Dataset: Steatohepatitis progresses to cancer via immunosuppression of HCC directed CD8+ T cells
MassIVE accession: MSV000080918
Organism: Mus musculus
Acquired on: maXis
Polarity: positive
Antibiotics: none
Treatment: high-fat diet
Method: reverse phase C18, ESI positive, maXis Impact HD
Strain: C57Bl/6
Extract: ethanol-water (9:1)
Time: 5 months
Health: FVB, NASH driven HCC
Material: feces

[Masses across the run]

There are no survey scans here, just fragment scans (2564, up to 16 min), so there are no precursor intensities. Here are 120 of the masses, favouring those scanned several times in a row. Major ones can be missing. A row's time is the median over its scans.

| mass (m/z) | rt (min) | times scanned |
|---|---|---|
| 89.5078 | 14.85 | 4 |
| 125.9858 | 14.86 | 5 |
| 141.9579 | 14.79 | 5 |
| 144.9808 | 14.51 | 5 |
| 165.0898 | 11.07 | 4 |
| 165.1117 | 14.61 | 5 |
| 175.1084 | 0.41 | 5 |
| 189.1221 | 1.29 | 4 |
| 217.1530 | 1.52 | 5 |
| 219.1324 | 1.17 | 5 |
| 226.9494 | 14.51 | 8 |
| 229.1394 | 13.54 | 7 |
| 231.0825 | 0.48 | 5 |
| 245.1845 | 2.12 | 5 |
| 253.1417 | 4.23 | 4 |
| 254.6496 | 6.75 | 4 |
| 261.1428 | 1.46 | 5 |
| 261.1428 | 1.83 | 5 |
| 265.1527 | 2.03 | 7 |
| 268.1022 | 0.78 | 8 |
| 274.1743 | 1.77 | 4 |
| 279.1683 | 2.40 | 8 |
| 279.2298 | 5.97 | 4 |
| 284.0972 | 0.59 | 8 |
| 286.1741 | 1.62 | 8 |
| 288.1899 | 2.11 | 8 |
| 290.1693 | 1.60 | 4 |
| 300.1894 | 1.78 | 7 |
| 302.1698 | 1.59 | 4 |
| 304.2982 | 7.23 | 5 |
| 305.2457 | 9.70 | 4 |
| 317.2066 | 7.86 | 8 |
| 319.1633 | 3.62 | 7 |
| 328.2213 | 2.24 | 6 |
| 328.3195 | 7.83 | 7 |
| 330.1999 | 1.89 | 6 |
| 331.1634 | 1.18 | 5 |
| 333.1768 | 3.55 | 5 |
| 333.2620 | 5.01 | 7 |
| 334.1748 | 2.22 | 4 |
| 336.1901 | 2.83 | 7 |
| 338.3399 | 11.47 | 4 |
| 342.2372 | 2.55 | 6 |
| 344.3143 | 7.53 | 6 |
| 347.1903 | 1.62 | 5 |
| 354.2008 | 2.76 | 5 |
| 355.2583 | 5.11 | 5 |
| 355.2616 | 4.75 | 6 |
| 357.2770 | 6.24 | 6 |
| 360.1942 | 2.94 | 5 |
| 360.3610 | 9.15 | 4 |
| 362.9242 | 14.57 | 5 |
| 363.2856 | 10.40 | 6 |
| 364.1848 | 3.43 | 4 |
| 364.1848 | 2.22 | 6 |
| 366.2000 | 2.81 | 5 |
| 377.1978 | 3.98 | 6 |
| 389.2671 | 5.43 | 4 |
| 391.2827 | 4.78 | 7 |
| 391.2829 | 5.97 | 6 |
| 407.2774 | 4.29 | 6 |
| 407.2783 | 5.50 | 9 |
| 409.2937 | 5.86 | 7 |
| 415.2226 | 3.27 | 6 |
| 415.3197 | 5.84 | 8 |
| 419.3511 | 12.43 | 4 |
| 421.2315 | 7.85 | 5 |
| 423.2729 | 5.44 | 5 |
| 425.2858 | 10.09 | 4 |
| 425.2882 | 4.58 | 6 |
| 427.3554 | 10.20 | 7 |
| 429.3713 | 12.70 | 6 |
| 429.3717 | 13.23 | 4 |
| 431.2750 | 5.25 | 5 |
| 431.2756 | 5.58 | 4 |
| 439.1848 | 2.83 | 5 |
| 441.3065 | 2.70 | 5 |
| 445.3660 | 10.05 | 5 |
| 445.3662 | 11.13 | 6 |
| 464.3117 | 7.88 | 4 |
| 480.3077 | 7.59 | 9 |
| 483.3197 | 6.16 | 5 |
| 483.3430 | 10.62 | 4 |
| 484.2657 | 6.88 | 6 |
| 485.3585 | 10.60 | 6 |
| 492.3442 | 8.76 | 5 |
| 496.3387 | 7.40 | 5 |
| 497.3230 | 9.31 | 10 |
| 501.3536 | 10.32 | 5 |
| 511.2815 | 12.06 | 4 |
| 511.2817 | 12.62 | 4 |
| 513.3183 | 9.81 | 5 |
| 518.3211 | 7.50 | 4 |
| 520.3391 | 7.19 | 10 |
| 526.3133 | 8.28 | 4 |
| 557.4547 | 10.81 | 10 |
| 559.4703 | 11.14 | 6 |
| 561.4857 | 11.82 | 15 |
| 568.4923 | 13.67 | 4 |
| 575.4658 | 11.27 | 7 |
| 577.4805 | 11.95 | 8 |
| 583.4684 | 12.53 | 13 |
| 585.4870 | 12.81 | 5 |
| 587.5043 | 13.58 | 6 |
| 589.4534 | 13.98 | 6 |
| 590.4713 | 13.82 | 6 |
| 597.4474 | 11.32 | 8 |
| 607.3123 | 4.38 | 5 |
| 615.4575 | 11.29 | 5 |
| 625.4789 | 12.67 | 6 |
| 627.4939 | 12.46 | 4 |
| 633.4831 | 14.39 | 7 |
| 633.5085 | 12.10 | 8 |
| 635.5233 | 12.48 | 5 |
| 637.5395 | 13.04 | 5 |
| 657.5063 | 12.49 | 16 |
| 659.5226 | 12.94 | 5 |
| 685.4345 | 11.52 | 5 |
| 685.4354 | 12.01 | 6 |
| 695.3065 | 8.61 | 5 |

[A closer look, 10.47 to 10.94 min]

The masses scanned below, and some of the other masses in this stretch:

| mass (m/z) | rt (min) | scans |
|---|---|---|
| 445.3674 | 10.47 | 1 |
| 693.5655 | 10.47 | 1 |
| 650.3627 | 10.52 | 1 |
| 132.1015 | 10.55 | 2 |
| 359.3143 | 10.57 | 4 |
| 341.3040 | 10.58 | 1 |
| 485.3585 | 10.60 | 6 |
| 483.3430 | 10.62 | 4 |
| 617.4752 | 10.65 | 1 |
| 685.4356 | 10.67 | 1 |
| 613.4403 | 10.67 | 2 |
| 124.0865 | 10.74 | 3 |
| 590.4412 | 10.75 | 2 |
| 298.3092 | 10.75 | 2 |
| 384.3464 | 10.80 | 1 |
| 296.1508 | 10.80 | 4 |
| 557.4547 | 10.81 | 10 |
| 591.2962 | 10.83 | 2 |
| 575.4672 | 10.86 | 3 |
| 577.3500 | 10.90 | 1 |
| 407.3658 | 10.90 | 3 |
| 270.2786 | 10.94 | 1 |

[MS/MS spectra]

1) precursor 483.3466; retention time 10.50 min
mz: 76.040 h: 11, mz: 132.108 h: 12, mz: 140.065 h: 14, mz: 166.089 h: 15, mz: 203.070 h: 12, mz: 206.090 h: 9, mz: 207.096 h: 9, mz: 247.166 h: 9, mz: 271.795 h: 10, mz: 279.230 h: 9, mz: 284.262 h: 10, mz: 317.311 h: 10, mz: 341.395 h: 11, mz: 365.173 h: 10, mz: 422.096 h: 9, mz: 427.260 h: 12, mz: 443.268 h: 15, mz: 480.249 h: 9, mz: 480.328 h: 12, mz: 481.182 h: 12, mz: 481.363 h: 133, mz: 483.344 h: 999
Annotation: Low-mass fragments fit 76.040 C2H6NO2+.

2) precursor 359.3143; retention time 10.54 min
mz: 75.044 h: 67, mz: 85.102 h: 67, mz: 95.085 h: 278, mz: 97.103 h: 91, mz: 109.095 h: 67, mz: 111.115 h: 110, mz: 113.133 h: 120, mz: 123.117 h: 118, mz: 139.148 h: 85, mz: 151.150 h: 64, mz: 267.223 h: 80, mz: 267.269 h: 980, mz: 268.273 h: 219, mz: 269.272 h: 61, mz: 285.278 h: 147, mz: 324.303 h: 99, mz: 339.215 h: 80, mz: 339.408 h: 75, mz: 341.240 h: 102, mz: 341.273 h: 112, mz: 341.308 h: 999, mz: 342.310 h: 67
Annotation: Ion formula C21H43O4+; adduct and structure open. A better scan would help confirm this.

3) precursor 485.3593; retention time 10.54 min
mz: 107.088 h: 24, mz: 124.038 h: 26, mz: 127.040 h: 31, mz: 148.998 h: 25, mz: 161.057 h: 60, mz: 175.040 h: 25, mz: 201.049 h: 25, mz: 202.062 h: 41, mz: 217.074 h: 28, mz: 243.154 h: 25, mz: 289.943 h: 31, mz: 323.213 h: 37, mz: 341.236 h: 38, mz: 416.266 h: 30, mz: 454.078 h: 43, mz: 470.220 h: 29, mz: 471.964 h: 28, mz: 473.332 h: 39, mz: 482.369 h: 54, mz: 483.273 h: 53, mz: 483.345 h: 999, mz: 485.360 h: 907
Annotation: Best ion formula, uncertain: C29H50NaO4+. Another ion of the same compound would help confirm this.

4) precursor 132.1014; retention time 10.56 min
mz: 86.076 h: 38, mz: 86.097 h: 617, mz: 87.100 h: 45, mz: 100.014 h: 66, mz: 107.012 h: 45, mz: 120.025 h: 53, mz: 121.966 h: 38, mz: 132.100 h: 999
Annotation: C6H14NO2+; most likely C6H13NO2 as [M+H]+. No structure assigned. Estimated probability 0.88. Class: Carboxylic acids and derivatives. A better scan would help confirm this.
Annotated peaks: m/z 86.097 C5H12N+ (CH2O2 lost) | m/z 132.100 C6H14NO2+ precursor

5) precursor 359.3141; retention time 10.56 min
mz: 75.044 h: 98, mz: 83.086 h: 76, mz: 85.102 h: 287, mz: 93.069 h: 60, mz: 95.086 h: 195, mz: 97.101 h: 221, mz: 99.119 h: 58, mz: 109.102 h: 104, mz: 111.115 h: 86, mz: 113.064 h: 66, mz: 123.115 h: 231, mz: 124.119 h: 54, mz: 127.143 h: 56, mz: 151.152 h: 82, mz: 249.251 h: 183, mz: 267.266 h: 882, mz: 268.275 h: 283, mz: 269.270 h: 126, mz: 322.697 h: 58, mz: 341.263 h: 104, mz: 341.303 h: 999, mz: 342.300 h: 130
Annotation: Probably MG 18:0, C21H42O4, as [M+H]+. Estimated probability 0.70.
Annotated peaks: m/z 75.044 C3H7O2+ | m/z 83.086 C6H11+ | m/z 93.069 C7H9+ | m/z 97.101 C7H13+ | m/z 111.115 C8H15+ | m/z 123.115 C9H15+ | m/z 267.266 C18H35O+ (C3H8O3 lost) | m/z 341.303 C21H41O3+ (H2O lost)

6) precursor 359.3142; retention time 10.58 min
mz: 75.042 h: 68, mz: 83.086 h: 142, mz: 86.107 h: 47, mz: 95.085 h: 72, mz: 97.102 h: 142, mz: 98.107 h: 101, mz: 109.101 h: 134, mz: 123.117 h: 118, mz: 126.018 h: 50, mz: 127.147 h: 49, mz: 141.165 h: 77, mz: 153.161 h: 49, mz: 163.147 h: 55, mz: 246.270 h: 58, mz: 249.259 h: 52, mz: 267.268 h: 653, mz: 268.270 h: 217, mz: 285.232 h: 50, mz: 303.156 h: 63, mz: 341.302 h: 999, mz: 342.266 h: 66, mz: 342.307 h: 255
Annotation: Tentatively the lipid MG 18:0 (C21H42O4, [M+H]+). Estimated probability 0.64.
Annotated peaks: m/z 83.086 C6H11+ | m/z 95.085 C7H11+ | m/z 109.101 C8H13+ | m/z 123.117 C9H15+ | m/z 127.147 C9H19+ | m/z 163.147 C12H19+ | m/z 267.268 C18H35O+ (C3H8O3 lost) | m/z 341.302 C21H41O3+ (H2O lost)

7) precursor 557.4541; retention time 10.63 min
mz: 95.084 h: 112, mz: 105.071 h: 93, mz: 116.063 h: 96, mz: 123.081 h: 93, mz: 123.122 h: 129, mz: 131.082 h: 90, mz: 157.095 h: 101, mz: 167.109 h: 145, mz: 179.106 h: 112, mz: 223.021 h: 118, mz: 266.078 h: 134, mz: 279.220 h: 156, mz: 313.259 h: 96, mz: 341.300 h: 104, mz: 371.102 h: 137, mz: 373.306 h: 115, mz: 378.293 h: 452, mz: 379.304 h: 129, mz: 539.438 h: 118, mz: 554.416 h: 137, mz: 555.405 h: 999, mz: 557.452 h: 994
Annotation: Best ion formula, uncertain: C36H61O4+. A better scan would help confirm this. Much of the strong signal is not assigned to this ion.

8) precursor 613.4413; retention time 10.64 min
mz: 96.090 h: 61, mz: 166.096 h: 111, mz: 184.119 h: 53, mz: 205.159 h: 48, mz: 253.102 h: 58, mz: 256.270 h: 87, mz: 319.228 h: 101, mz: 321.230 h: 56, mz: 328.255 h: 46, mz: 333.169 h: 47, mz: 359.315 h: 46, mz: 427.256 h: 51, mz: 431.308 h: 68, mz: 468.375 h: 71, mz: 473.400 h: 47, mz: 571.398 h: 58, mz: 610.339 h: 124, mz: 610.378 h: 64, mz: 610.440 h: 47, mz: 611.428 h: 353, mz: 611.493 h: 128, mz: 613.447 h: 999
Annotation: Best ion formula, uncertain: C38H61O6+. A better scan would help confirm this.

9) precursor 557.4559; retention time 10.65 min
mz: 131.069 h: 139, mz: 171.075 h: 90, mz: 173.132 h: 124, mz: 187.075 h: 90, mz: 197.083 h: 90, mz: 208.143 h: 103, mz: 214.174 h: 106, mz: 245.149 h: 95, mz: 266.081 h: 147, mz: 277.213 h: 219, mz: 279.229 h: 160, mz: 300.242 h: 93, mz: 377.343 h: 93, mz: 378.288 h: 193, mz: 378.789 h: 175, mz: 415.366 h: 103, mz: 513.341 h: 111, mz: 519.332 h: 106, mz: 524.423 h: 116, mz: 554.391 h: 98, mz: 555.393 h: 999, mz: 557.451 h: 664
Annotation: Best ion formula, uncertain: C36H61O4+. A better scan would help confirm this.

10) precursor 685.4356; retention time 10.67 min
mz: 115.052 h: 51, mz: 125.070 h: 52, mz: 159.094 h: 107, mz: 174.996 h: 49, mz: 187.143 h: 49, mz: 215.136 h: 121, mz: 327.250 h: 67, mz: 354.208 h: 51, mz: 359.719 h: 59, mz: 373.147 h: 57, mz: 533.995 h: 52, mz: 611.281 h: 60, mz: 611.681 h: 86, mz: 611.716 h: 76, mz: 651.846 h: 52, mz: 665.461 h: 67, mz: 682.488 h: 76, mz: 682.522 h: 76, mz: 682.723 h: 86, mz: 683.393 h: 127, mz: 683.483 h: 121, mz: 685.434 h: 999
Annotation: Best ion formula, uncertain: C42H63NaO4P+. Another ion of the same compound would help confirm this.

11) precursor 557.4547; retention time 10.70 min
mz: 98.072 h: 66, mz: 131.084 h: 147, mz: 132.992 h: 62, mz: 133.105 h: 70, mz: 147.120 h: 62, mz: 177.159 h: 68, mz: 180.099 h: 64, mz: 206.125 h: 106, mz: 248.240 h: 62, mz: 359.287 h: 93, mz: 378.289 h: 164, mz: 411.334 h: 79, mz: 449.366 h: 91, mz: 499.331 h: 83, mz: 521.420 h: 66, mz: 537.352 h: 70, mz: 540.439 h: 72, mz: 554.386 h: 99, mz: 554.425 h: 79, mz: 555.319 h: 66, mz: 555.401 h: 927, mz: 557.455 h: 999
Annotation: Best ion formula, uncertain: C36H61O4+. A better scan would help confirm this.

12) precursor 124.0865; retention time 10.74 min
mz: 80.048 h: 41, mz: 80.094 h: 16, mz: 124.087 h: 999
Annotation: C6H10N3+; most likely C6H9N3 as [M+H]+. No structure assigned. A better scan would help confirm this. Estimated probability 0.74.
Possible structures for C6H9N3 [M+H]+ (probability): 4-methylpyridine-2,3-diamine, Cc1ccnc(N)c1N (7%) | 2,3,3a,7a-tetrahydro-1H-pyrazolo[4,3-b]pyridine, C1=CC2NNCC2N=C1 (3%) | none of these (90%)
Annotated peaks: m/z 80.048 C5H6N+ (CH4N2 lost) | m/z 124.087 C6H10N3+ precursor

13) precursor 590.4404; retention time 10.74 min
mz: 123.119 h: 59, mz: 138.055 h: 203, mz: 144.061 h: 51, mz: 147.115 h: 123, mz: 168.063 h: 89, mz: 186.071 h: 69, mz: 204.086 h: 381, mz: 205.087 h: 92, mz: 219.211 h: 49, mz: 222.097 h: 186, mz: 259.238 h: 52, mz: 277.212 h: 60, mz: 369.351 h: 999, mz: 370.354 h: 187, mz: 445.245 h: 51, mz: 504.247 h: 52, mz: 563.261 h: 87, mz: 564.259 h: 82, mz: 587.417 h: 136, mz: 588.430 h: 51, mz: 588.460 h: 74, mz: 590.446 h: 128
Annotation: [M+H]+ of C35H59NO6; best candidate, uncertain: CC(=O)NC1C(OC2CCC3(C)C(=CCC4C3CCC3(C)C(C(C)CCCC(C)C)CCC43)C2)OC(CO)C(O)C1O. Estimated probability 0.67.
Possible structures for C35H59NO6 [M+H]+ (probability): CC(=O)NC1C(OC2CCC3(C)C(=CCC4C3CCC3(C)C(C(C)CCCC(C)C)CCC43)C2)OC(CO)C(O)C1O (67%) | none of these (33%)
Annotated peaks: m/z 138.055 C7H8NO2+ | m/z 147.115 C11H15+ | m/z 168.063 C8H10NO3+ | m/z 204.086 C8H14NO5+ | m/z 219.211 C16H27+ | m/z 222.097 C8H16NO6+ | m/z 277.212 C18H29O2+ | m/z 369.351 C27H45+

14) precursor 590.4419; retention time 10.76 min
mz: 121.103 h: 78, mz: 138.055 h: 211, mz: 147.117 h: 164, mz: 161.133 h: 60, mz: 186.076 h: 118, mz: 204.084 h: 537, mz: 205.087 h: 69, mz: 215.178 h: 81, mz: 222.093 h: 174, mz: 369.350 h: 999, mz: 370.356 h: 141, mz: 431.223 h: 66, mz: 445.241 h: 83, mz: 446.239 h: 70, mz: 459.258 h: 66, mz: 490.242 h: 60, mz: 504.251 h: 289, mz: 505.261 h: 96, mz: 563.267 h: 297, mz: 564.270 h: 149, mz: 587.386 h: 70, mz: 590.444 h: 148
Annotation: [M+H]+ of C35H59NO6; best candidate, uncertain: CC(=O)NC1C(OC2CCC3(C)C(=CCC4C3CCC3(C)C(C(C)CCCC(C)C)CCC43)C2)OC(CO)C(O)C1O. A better scan would help confirm this. Estimated probability 0.65.
Possible structures for C35H59NO6 [M+H]+ (probability): CC(=O)NC1C(OC2CCC3(C)C(=CCC4C3CCC3(C)C(C(C)CCCC(C)C)CCC43)C2)OC(CO)C(O)C1O (65%) | none of these (35%)
Annotated peaks: m/z 138.055 C7H8NO2+ | m/z 147.117 C11H15+ | m/z 161.133 C12H17+ | m/z 186.076 C8H12NO4+ | m/z 204.084 C8H14NO5+ | m/z 215.178 C16H23+ | m/z 369.350 C27H45+

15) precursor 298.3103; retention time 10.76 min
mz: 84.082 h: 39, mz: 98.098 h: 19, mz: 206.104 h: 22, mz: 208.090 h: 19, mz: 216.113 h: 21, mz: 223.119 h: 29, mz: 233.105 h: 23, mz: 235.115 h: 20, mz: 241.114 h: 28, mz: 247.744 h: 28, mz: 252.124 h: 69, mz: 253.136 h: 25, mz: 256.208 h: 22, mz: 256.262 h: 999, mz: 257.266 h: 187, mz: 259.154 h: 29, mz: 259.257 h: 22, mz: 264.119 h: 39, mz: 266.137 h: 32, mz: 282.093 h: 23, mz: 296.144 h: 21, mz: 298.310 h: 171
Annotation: C19H40NO+; most likely C19H39NO as [M+H]+. No structure assigned. Estimated probability 0.92. Class: Fatty Acyls. A better scan would help confirm this.
Annotated peaks: m/z 256.262 C16H34NO+ (C3H6 lost) | m/z 298.310 C19H40NO+ precursor

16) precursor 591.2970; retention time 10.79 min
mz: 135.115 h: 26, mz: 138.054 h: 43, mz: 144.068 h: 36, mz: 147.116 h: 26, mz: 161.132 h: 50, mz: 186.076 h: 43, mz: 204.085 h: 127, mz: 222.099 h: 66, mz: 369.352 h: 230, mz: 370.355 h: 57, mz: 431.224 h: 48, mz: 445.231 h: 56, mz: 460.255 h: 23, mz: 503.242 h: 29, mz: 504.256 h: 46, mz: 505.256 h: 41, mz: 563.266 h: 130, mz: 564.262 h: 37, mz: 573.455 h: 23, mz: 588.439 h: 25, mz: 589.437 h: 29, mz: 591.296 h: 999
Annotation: Precursor loses C2H4 to 563.266. Low-mass fragments fit 161.132 C12H17+, 147.116 C11H15+.

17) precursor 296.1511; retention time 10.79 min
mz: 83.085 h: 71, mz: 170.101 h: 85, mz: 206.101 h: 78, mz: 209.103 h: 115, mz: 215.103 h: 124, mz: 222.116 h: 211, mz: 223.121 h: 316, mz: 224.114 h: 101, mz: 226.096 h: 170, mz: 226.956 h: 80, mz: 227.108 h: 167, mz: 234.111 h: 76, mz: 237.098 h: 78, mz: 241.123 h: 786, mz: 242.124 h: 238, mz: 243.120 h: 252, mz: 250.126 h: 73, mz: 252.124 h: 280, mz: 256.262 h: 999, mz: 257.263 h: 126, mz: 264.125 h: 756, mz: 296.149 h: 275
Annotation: Precursor loses CH4O to 264.125. Low-mass fragments fit 83.085 C6H11+.

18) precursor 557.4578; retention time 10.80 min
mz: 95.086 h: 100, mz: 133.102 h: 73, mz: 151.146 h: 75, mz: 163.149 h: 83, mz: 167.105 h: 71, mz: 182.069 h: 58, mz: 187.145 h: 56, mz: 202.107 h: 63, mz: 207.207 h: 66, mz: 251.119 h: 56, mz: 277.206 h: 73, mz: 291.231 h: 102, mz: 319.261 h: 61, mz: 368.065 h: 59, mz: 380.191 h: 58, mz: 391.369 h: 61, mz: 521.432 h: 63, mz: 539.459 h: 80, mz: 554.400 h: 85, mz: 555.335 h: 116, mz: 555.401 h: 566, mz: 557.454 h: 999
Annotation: Best ion formula, uncertain: C36H61O4+. A better scan would help confirm this.

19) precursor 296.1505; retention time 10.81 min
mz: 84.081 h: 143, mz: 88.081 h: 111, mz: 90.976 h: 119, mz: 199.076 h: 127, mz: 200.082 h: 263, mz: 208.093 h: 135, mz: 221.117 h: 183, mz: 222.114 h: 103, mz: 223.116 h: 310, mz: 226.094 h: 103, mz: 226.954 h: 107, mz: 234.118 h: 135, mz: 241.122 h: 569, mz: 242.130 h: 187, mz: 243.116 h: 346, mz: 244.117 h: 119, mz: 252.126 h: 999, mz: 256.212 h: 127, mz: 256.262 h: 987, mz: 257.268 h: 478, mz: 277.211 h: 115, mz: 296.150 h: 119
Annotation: Best ion formula, uncertain: C15H22NO5+. The call may need more than this one scan. Much of the strong signal is not assigned to this ion.

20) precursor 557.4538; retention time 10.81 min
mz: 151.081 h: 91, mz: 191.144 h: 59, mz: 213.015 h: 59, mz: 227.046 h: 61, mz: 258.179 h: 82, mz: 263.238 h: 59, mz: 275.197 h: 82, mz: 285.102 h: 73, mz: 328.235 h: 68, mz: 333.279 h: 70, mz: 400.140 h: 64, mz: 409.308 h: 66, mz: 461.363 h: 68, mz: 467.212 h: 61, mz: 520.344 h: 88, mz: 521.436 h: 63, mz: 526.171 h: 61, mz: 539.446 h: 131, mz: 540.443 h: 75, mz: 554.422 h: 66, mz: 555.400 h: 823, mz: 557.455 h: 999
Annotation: Best ion formula, uncertain: C36H61O4+. A better scan would help confirm this.

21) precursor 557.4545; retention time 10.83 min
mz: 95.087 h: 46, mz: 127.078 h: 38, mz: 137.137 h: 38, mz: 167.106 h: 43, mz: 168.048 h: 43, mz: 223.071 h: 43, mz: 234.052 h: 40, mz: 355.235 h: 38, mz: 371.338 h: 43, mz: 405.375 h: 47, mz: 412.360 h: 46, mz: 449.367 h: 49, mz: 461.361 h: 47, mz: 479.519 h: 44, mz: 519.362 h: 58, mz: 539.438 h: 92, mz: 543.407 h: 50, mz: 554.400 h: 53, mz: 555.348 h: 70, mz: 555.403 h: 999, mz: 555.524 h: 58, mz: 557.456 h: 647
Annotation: Best ion formula, uncertain: C36H61O4+. A better scan would help confirm this.

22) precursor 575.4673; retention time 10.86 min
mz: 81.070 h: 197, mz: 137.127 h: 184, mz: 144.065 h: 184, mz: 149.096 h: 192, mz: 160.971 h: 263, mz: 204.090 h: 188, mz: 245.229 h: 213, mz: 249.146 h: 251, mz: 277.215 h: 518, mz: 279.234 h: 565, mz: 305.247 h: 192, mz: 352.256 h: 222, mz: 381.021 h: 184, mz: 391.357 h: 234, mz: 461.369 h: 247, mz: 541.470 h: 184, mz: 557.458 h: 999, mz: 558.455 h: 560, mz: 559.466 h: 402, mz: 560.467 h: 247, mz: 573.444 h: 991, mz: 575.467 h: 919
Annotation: Best ion formula, uncertain: C36H63O5+. A better scan would help confirm this.

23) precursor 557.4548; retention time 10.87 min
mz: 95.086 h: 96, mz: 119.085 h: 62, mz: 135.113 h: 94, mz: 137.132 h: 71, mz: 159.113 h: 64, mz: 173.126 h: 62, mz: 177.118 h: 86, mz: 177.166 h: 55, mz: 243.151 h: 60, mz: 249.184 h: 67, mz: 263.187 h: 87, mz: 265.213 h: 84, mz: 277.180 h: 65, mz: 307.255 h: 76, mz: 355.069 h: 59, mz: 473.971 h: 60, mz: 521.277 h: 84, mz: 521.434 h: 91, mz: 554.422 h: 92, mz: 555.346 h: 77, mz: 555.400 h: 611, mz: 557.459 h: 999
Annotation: Precursor loses 2 H2O to 521.434. Low-mass fragments fit 137.132 C10H17+, 119.085 C9H11+, 95.086 C7H11+.

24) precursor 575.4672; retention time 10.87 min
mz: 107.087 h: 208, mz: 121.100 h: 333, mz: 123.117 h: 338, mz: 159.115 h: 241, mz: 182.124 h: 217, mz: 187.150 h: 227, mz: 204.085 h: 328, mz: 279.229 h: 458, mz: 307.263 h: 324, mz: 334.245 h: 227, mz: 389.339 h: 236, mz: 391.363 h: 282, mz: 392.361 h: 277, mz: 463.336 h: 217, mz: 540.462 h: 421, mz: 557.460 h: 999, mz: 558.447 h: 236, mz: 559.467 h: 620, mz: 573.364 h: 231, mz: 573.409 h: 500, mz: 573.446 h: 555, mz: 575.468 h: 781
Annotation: Best ion formula, uncertain: C36H63O5+. A better scan would help confirm this.

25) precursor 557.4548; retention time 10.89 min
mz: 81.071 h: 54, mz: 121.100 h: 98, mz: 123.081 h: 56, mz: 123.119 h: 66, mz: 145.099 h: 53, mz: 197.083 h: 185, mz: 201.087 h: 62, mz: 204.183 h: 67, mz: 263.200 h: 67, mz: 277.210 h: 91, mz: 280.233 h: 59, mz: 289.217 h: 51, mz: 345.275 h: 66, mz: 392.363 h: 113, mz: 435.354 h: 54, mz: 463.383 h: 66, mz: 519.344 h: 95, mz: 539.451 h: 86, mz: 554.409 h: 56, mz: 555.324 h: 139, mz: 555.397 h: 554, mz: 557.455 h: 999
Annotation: Best ion formula, uncertain: C36H61O4+. A better scan would help confirm this.

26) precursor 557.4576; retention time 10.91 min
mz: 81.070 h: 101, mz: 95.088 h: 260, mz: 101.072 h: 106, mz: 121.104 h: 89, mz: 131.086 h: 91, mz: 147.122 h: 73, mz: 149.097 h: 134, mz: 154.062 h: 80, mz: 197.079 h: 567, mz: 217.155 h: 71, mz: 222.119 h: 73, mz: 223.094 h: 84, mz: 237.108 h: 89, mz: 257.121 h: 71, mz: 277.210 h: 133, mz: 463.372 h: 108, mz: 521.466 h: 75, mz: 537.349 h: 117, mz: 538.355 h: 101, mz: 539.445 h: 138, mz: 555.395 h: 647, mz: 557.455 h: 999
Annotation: Best ion formula, uncertain: C36H61O4+. A better scan would help confirm this.

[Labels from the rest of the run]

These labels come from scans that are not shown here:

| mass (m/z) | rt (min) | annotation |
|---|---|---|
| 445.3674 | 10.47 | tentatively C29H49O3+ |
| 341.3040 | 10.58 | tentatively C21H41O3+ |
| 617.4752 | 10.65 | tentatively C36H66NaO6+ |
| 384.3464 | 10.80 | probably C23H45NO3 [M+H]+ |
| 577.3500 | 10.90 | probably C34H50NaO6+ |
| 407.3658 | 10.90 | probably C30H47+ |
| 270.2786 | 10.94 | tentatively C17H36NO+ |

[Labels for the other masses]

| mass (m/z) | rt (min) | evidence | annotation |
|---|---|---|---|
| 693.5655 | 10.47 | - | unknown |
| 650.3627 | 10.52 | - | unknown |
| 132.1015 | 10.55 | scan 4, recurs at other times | probably C6H13NO2 [M+H]+ (perhaps background, or a peak's tail) |
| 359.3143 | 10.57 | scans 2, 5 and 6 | likely MG 18:0, C21H42O4 [M+H]+ |
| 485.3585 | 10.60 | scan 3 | tentatively C29H50NaO4+ |
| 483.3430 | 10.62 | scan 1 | unknown |
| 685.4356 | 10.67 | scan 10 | tentatively C42H63NaO4P+ |
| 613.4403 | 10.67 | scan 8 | tentatively C38H61O6+ |
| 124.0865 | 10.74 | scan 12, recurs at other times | probably C6H9N3 [M+H]+ (perhaps background, or a peak's tail) |
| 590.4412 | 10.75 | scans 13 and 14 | tentatively CC(=O)NC1C(OC2CCC3(C)C(=CCC4C3CCC3(C)C(C(C)CCCC(C)C)CCC43)C2)OC(CO)C(O)C1O, C35H59NO6 [M+H]+ |
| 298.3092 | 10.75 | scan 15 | probably C19H39NO [M+H]+ |
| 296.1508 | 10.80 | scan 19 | tentatively C15H22NO5+ (the spectrum may be mixed) |
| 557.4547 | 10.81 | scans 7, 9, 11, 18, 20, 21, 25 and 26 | tentatively C36H61O4+ (the spectrum may be mixed) |
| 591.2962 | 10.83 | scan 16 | unknown |
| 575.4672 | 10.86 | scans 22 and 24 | tentatively C36H63O5+ |